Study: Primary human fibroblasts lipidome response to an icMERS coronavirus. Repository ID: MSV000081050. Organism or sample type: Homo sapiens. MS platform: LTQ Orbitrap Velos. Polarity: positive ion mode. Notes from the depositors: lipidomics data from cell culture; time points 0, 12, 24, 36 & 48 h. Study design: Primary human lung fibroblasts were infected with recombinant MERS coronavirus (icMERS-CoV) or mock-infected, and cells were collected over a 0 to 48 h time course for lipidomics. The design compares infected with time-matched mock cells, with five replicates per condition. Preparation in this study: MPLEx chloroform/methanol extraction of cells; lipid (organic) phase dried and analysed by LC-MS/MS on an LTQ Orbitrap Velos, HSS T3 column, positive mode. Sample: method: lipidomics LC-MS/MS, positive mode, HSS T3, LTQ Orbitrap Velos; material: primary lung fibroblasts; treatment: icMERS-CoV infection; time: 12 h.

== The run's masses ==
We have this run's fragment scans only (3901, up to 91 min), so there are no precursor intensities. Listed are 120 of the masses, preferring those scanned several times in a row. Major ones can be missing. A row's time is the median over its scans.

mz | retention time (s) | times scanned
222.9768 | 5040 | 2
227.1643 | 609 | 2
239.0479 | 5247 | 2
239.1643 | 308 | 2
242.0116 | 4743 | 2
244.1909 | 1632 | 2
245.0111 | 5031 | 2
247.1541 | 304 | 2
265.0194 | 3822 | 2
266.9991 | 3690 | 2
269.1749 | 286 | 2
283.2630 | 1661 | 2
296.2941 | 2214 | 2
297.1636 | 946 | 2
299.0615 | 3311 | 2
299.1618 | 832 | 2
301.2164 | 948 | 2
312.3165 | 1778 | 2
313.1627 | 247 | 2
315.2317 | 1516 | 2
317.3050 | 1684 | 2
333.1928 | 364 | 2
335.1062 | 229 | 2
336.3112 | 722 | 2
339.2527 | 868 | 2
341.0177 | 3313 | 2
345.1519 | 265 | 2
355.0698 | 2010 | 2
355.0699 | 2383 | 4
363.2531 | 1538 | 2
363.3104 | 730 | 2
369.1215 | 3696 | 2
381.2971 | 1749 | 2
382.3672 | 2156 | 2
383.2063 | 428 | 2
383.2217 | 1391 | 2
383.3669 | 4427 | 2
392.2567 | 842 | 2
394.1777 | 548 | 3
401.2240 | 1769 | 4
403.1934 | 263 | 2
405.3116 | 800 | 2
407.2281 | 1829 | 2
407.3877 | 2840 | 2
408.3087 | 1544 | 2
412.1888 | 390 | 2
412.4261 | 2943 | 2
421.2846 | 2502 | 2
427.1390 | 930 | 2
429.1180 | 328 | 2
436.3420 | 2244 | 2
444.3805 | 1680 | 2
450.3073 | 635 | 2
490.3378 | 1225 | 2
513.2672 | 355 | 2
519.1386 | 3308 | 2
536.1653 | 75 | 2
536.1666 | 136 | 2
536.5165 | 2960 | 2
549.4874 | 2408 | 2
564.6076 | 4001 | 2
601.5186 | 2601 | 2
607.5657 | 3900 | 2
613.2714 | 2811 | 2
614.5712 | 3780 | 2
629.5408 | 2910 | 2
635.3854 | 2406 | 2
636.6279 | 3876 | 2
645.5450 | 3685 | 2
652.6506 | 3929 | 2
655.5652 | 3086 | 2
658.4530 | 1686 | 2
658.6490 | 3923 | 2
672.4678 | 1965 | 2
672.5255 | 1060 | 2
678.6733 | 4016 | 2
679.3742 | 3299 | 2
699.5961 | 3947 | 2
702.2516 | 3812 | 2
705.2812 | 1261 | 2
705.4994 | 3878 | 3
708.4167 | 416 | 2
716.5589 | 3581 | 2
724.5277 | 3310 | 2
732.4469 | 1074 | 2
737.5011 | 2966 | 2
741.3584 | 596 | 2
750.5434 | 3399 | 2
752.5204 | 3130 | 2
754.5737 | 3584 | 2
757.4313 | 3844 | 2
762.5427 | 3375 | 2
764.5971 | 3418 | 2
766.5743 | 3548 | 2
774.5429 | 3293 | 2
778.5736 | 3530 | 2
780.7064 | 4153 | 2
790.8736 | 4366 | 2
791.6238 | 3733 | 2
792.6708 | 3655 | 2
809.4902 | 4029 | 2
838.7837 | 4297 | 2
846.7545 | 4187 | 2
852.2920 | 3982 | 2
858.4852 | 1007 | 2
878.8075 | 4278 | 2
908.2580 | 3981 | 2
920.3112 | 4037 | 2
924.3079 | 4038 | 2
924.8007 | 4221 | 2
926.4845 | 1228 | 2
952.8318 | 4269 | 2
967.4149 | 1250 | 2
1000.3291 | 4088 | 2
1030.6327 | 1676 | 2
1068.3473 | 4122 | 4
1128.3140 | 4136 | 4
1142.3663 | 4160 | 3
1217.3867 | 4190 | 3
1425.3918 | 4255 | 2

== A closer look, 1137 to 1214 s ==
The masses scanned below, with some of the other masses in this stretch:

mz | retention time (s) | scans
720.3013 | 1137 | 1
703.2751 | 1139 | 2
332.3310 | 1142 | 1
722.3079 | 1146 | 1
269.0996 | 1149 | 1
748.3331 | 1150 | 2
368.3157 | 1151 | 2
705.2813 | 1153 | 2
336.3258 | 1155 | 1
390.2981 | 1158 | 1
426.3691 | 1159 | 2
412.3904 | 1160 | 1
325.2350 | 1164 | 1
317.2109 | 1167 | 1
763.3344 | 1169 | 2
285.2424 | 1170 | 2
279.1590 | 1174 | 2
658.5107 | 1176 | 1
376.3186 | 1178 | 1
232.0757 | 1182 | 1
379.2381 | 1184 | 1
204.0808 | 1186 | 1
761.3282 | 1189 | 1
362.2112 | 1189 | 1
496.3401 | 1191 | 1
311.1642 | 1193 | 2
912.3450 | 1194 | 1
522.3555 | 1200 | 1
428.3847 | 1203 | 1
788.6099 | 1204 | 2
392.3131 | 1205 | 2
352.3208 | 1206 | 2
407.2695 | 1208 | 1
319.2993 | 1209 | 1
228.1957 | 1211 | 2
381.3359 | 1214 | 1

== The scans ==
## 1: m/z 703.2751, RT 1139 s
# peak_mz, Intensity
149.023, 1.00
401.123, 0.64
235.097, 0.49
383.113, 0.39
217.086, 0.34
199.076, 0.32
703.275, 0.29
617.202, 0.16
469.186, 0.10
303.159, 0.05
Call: Ranked ion formulas (unconfirmed): C39H43O12+, score 0.66. Top candidate: [M+H]+ of C39H42O12. Assuming C39H43O12+: assigned product ions: 617.202 C34H33O11+, 469.186 C26H29O8+, 401.123 C21H21O8+, 383.113 C21H19O7+, 303.159 C18H23O4+, 235.097 C13H15O4+, 217.086 C13H13O3+, 199.076 C13H11O2+, 149.023 C8H5O3+. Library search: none.

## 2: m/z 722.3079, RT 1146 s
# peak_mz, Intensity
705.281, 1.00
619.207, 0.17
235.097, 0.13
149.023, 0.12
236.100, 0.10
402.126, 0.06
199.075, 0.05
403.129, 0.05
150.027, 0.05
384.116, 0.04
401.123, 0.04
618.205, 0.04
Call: Neutral losses: NH3 to 705.281. Ranked ion formulas (unconfirmed): C41H44N3O9+, score 0.15. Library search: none.

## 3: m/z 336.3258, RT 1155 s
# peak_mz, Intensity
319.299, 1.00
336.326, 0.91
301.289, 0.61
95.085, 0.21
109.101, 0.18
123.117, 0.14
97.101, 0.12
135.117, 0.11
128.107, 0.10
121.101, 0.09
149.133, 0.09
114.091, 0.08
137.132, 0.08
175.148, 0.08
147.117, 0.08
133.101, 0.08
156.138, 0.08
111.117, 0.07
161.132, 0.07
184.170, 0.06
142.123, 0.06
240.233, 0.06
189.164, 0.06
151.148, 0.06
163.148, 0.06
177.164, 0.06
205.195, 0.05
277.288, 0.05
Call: Ion formula C22H42NO+; adduct and structure open.
Peak formulas, by exact mass: 95.085 = C7H11+; 97.101 = C7H13+; 109.101 = C8H13+; 111.117 = C8H15+; 114.091 = C6H12NO+; 121.101 = C9H13+; 123.117 = C9H15+; 128.107 = C7H14NO+; 133.101 = C10H13+; 135.117 = C10H15+; 137.132 = C10H17+ (loss of C12H25NO); 142.123 = C8H16NO+ (loss of C14H26); 147.117 = C11H15+; 149.133 = C11H17+ (loss of C11H25NO); 151.148 = C11H19+ (loss of C11H23NO); 156.138 = C9H18NO+ (loss of C13H24); 161.132 = C12H17+; 163.148 = C12H19+ (loss of C10H23NO); 175.148 = C13H19+; 177.164 = C13H21+ (loss of C9H21NO); 184.170 = C11H22NO+ (loss of C11H20); 205.195 = C15H25+ (loss of C7H17NO); 240.233 = C15H30NO+ (loss of C7H12); 277.288 = C20H37+ (loss of C2H5NO); 301.289 = C22H37+ (loss of H2O + NH3); 319.299 = C22H39O+ (loss of NH3); 336.326 = C22H42NO+ precursor

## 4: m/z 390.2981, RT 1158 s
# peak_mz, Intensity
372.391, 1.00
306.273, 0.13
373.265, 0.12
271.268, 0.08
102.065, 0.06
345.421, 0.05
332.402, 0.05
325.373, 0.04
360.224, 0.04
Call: Ion formula C22H41NNaO3+; adduct and structure open. Another ion of the same compound would help confirm this. Much of the strong signal is not assigned to this ion.

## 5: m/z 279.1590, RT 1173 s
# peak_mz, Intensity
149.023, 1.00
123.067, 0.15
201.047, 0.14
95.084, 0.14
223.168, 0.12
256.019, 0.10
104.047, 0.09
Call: Likely formula C16H22O4 ([M+H]+, ion C16H23O4+). Likely class: Benzene and substituted derivatives.
Peak formulas, by exact mass: 149.023 = C8H5O3+ (loss of C8H18O)
Chance of each structure for C16H22O4 [M+H]+: Dibutyl phthalate, CCCCOC(=O)c1ccccc1C(=O)OCCCC 38%; Diisobutyl phthalate, CC(C)COC(=O)c1ccccc1C(=O)OCC(C)C 5%; Octyl hydrogen phthalate, CCCCCCCCOC(=O)c1ccccc1C(=O)O 4%; 2-Methyl butyl propyl phthalate, CCCOC(=O)c1ccccc1C(=O)OCC(C)CC 3%; something else 50%

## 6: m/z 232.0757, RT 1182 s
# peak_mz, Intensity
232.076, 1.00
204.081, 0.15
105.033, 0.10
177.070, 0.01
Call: Ion formula C16H10NO+; adduct and structure open.
Peak formulas, by exact mass: 105.033 = C7H5O+ (loss of C9H5N); 177.070 = C14H9+ (loss of C2HNO); 204.081 = C15H10N+ (loss of CO); 232.076 = C16H10NO+ precursor

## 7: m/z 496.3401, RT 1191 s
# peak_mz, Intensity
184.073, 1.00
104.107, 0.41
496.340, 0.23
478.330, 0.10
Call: Fragments are those of a lysophosphatidylcholine. Mass fits LPC 16:0, C24H50NO7P, as [M+H]+.
Peak formulas, by exact mass: 104.107 = C5H14NO+; 184.073 = C5H15NO4P+; 478.330 = C24H49NO6P+ (loss of H2O); 496.340 = C24H51NO7P+ precursor

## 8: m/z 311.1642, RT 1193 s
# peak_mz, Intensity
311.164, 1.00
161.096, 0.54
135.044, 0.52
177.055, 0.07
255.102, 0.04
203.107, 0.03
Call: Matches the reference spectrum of Avobenzone. Formula C20H22O3, ion [M+H]+, structure C(=O)(CC(=O)c1ccc(C(C)(C)C)cc1)c1ccc(OC)cc1.
Peak formulas, by exact mass: 135.044 = C8H7O2+ methylenedioxybenzyl or methoxybenzoyl; 161.096 = C11H13O+ from *C(=O)c1ccc(C(C)(C)C)cc1; 177.055 = C10H9O3+ from *C(=O)CC(=O)c1ccc(OC)cc1; 203.107 = C13H15O2+ from *C(=O)CC(=O)c1ccc(C(C)(C)C)cc1; 255.102 = C16H15O3+ from *c1ccc(C(=O)CC(=O)c2ccc(OC)cc2)cc1; 311.164 = C20H23O3+ precursor

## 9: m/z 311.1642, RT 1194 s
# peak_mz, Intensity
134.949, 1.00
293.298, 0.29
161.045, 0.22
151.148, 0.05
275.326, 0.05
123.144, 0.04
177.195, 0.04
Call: Ion formula C20H23O3+; adduct and structure open. A better scan would help confirm this. Much of the strong signal is not assigned to this ion.

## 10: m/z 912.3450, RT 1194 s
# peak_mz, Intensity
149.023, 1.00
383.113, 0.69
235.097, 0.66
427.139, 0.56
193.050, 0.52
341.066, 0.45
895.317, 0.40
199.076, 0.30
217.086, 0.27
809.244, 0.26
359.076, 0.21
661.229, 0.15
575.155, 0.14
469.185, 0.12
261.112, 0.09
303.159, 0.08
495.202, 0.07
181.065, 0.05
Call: Likely formula C49H50O16 ([M+NH4]+, ion C49H54NO16+).
Peak formulas, by exact mass: 149.023 = C8H5O3+; 181.065 = C13H9O+; 193.050 = C10H9O4+; 199.076 = C13H11O2+; 217.086 = C13H13O3+; 235.097 = C13H15O4+; 261.112 = C15H17O4+; 303.159 = C18H23O4+; 341.066 = C18H13O7+; 359.076 = C18H15O8+; 383.113 = C21H19O7+; 427.139 = C23H23O8+; 469.185 = C26H29O8+; 495.202 = C28H31O8+; 575.155 = C31H27O11+; 661.229 = C36H37O12+; 809.244 = C44H41O15+ (loss of C5H13NO); 895.317 = C49H51O16+ (loss of NH3)

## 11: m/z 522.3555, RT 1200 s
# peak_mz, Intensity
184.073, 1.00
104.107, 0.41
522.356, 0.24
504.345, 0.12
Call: Lipid: LPC 18:1 (C26H52NO7P, [M+H]+).
Peak formulas, by exact mass: 104.107 = C5H14NO+; 184.073 = C5H15NO4P+; 504.345 = C26H51NO6P+ (loss of H2O); 522.356 = C26H53NO7P+ precursor

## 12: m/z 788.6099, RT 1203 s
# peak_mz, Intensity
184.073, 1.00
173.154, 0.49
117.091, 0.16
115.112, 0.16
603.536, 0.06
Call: Fragments with one fitting formula: 173.154 C10H21O2+, 117.091 C6H13O2+, 115.112 C7H15O+. Formula: undetermined. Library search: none.

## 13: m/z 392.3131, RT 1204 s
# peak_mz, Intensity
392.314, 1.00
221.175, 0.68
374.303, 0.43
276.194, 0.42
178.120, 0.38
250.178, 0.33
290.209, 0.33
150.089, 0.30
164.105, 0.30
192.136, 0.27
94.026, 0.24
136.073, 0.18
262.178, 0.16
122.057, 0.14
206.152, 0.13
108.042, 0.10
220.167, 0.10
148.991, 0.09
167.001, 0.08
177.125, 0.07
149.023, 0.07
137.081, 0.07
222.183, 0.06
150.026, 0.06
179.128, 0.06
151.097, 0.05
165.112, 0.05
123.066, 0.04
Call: Neutral losses: H2O to 374.303. Ranked ion formulas (unconfirmed): C22H43NNaO3+, score 0.17. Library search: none.

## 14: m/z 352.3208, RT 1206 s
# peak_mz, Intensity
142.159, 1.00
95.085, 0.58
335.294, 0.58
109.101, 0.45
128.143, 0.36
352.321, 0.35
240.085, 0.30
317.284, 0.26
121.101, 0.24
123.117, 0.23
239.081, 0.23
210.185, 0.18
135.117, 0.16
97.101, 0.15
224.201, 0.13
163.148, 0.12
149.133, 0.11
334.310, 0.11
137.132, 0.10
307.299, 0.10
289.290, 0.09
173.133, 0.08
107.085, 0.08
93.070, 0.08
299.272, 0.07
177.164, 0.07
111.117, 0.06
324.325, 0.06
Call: Ion formula C22H42NO2+; adduct and structure open.
Peak formulas, by exact mass: 93.070 = C7H9+; 95.085 = C7H11+; 97.101 = C7H13+; 107.085 = C8H11+; 109.101 = C8H13+; 111.117 = C8H15+; 121.101 = C9H13+; 123.117 = C9H15+; 128.143 = C8H18N+; 135.117 = C10H15+; 137.132 = C10H17+; 142.159 = C9H20N+; 149.133 = C11H17+; 163.148 = C12H19+ (loss of C10H23NO2); 173.133 = C13H17+; 177.164 = C13H21+ (loss of C9H21NO2); 210.185 = C13H24NO+ (loss of C9H18O); 224.201 = C14H26NO+ (loss of C8H16O); 289.290 = C21H37+ (loss of CH5NO2); 299.272 = C22H35+ (loss of 2 H2O + NH3); 307.299 = C21H39O+ (loss of CH3NO); 317.284 = C22H37O+ (loss of H2O + NH3); 324.325 = C21H42NO+ (loss of CO); 334.310 = C22H40NO+ (loss of H2O); 335.294 = C22H39O2+ (loss of NH3); 352.321 = C22H42NO2+ precursor

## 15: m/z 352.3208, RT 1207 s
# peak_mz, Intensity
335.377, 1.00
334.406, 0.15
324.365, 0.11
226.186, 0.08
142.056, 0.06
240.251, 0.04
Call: Ion formula probably C22H42NO2+. Much of the strong signal is not assigned to this ion.

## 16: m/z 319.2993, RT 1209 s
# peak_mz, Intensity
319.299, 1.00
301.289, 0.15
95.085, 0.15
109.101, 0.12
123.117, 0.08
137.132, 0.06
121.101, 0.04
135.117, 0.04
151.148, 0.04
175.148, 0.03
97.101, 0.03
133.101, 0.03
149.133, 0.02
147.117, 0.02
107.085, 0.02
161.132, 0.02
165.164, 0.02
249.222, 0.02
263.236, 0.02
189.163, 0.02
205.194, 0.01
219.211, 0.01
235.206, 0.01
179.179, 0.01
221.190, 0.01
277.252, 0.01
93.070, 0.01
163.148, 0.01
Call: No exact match. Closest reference: FA 18:2 ([M+H-H2O]+ 263.2369), shifted by +56.0626 (+C4H8). (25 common, 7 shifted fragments) Ion formula C22H39O+. Probably C4H8 more (longer chain); the site is not known. The formula is firmer than the structure.
Peak formulas, by exact mass: 93.070 = C7H9+; 95.085 = C7H11+; 97.101 = C7H13+; 107.085 = C8H11+; 109.101 = C8H13+; 121.101 = C9H13+ (loss of C13H26O); 123.117 = C9H15+ (loss of C13H24O); 133.101 = C10H13+ (loss of C12H26O); 135.117 = C10H15+ (loss of C12H24O); 137.132 = C10H17+ (loss of C12H22O); 147.117 = C11H15+ (loss of C11H24O); 149.133 = C11H17+ (loss of C11H22O); 151.148 = C11H19+ (loss of C11H20O); 161.132 = C12H17+ (loss of C10H22O); 163.148 = C12H19+ (loss of C10H20O); 165.164 = C12H21+ (loss of C10H18O); 175.148 = C13H19+ (loss of C9H20O); 179.179 = C13H23+ (loss of C9H16O); 189.163 = C14H21+ (loss of C8H18O); 219.211 = C16H27+ (loss of C6H12O); 235.206 = C16H27O+ (loss of C6H12); 301.289 = C22H37+ (loss of H2O); 319.299 = C22H39O+ precursor

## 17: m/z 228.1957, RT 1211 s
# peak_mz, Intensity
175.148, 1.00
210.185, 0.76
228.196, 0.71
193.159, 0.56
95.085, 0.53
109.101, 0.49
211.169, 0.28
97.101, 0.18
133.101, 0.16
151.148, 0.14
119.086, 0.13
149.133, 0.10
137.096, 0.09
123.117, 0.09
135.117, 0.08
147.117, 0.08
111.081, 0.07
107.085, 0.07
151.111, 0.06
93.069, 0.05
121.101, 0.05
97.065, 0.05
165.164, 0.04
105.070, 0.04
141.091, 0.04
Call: Ion formula C13H26NO2+; adduct and structure open. Likely class: Fatty Acyls.
Peak formulas, by exact mass: 93.069 = C7H9+; 95.085 = C7H11+ (loss of C6H15NO2); 97.065 = C6H9O+ (loss of C7H17NO); 97.101 = C7H13+ (loss of C6H13NO2); 105.070 = C8H9+; 107.085 = C8H11+; 109.101 = C8H13+ (loss of C5H13NO2); 111.081 = C7H11O+ (loss of C6H15NO); 119.086 = C9H11+; 121.101 = C9H13+; 123.117 = C9H15+ (loss of C4H11NO2); 133.101 = C10H13+; 135.117 = C10H15+; 141.091 = C8H13O2+ (loss of C5H13N); 147.117 = C11H15+; 149.133 = C11H17+; 151.111 = C10H15O+; 151.148 = C11H19+ (loss of C2H7NO2); 165.164 = C12H21+ (loss of CH5NO2); 175.148 = C13H19+ (loss of 2 H2O + NH3); 193.159 = C13H21O+ (loss of H2O + NH3); 210.185 = C13H24NO+ (loss of H2O); 211.169 = C13H23O2+ (loss of NH3); 228.196 = C13H26NO2+ precursor

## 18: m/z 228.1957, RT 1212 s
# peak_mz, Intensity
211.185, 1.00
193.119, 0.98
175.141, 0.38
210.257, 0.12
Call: Ion formula C13H26NO2+; adduct and structure open. A better scan would help confirm this. Much of the strong signal is not assigned to this ion.

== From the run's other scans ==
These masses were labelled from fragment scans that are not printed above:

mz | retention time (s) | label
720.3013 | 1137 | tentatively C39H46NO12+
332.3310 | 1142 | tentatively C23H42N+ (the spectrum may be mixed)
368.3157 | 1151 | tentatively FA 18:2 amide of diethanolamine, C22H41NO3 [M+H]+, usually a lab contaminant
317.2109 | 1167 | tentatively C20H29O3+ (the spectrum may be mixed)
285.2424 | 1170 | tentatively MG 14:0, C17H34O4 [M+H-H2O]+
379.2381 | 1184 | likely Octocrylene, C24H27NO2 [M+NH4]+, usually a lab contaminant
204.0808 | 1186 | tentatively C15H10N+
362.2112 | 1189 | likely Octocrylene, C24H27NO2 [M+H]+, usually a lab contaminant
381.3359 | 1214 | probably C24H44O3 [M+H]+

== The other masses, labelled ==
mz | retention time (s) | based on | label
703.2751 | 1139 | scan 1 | unknown
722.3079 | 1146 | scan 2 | unknown
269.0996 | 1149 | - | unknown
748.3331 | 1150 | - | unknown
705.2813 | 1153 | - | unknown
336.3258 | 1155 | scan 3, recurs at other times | C22H42NO+ (perhaps background, or a peak's tail)
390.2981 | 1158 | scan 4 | probably C22H41NNaO3+ (the spectrum may be mixed)
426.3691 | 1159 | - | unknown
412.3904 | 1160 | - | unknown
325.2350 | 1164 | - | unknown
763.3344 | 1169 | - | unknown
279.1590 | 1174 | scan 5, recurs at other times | probably C16H22O4 [M+H]+ (perhaps background, or a peak's tail)
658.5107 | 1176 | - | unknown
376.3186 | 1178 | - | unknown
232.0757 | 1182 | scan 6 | C16H10NO+
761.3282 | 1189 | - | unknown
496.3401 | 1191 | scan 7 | LPC 16:0, C24H50NO7P [M+H]+
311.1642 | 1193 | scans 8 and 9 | putatively Avobenzone, C20H22O3 [M+H]+
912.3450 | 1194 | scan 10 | probably C49H50O16 [M+NH4]+
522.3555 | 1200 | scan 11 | LPC 18:1, C26H52NO7P [M+H]+
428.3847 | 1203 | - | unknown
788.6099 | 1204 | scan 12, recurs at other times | unknown (perhaps background, or a peak's tail)
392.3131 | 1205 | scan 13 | unknown
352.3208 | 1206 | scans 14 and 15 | C22H42NO2+
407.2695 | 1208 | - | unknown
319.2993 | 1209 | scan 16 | C22H39O+
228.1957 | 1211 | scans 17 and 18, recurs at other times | C13H26NO2+ (perhaps background, or a peak's tail)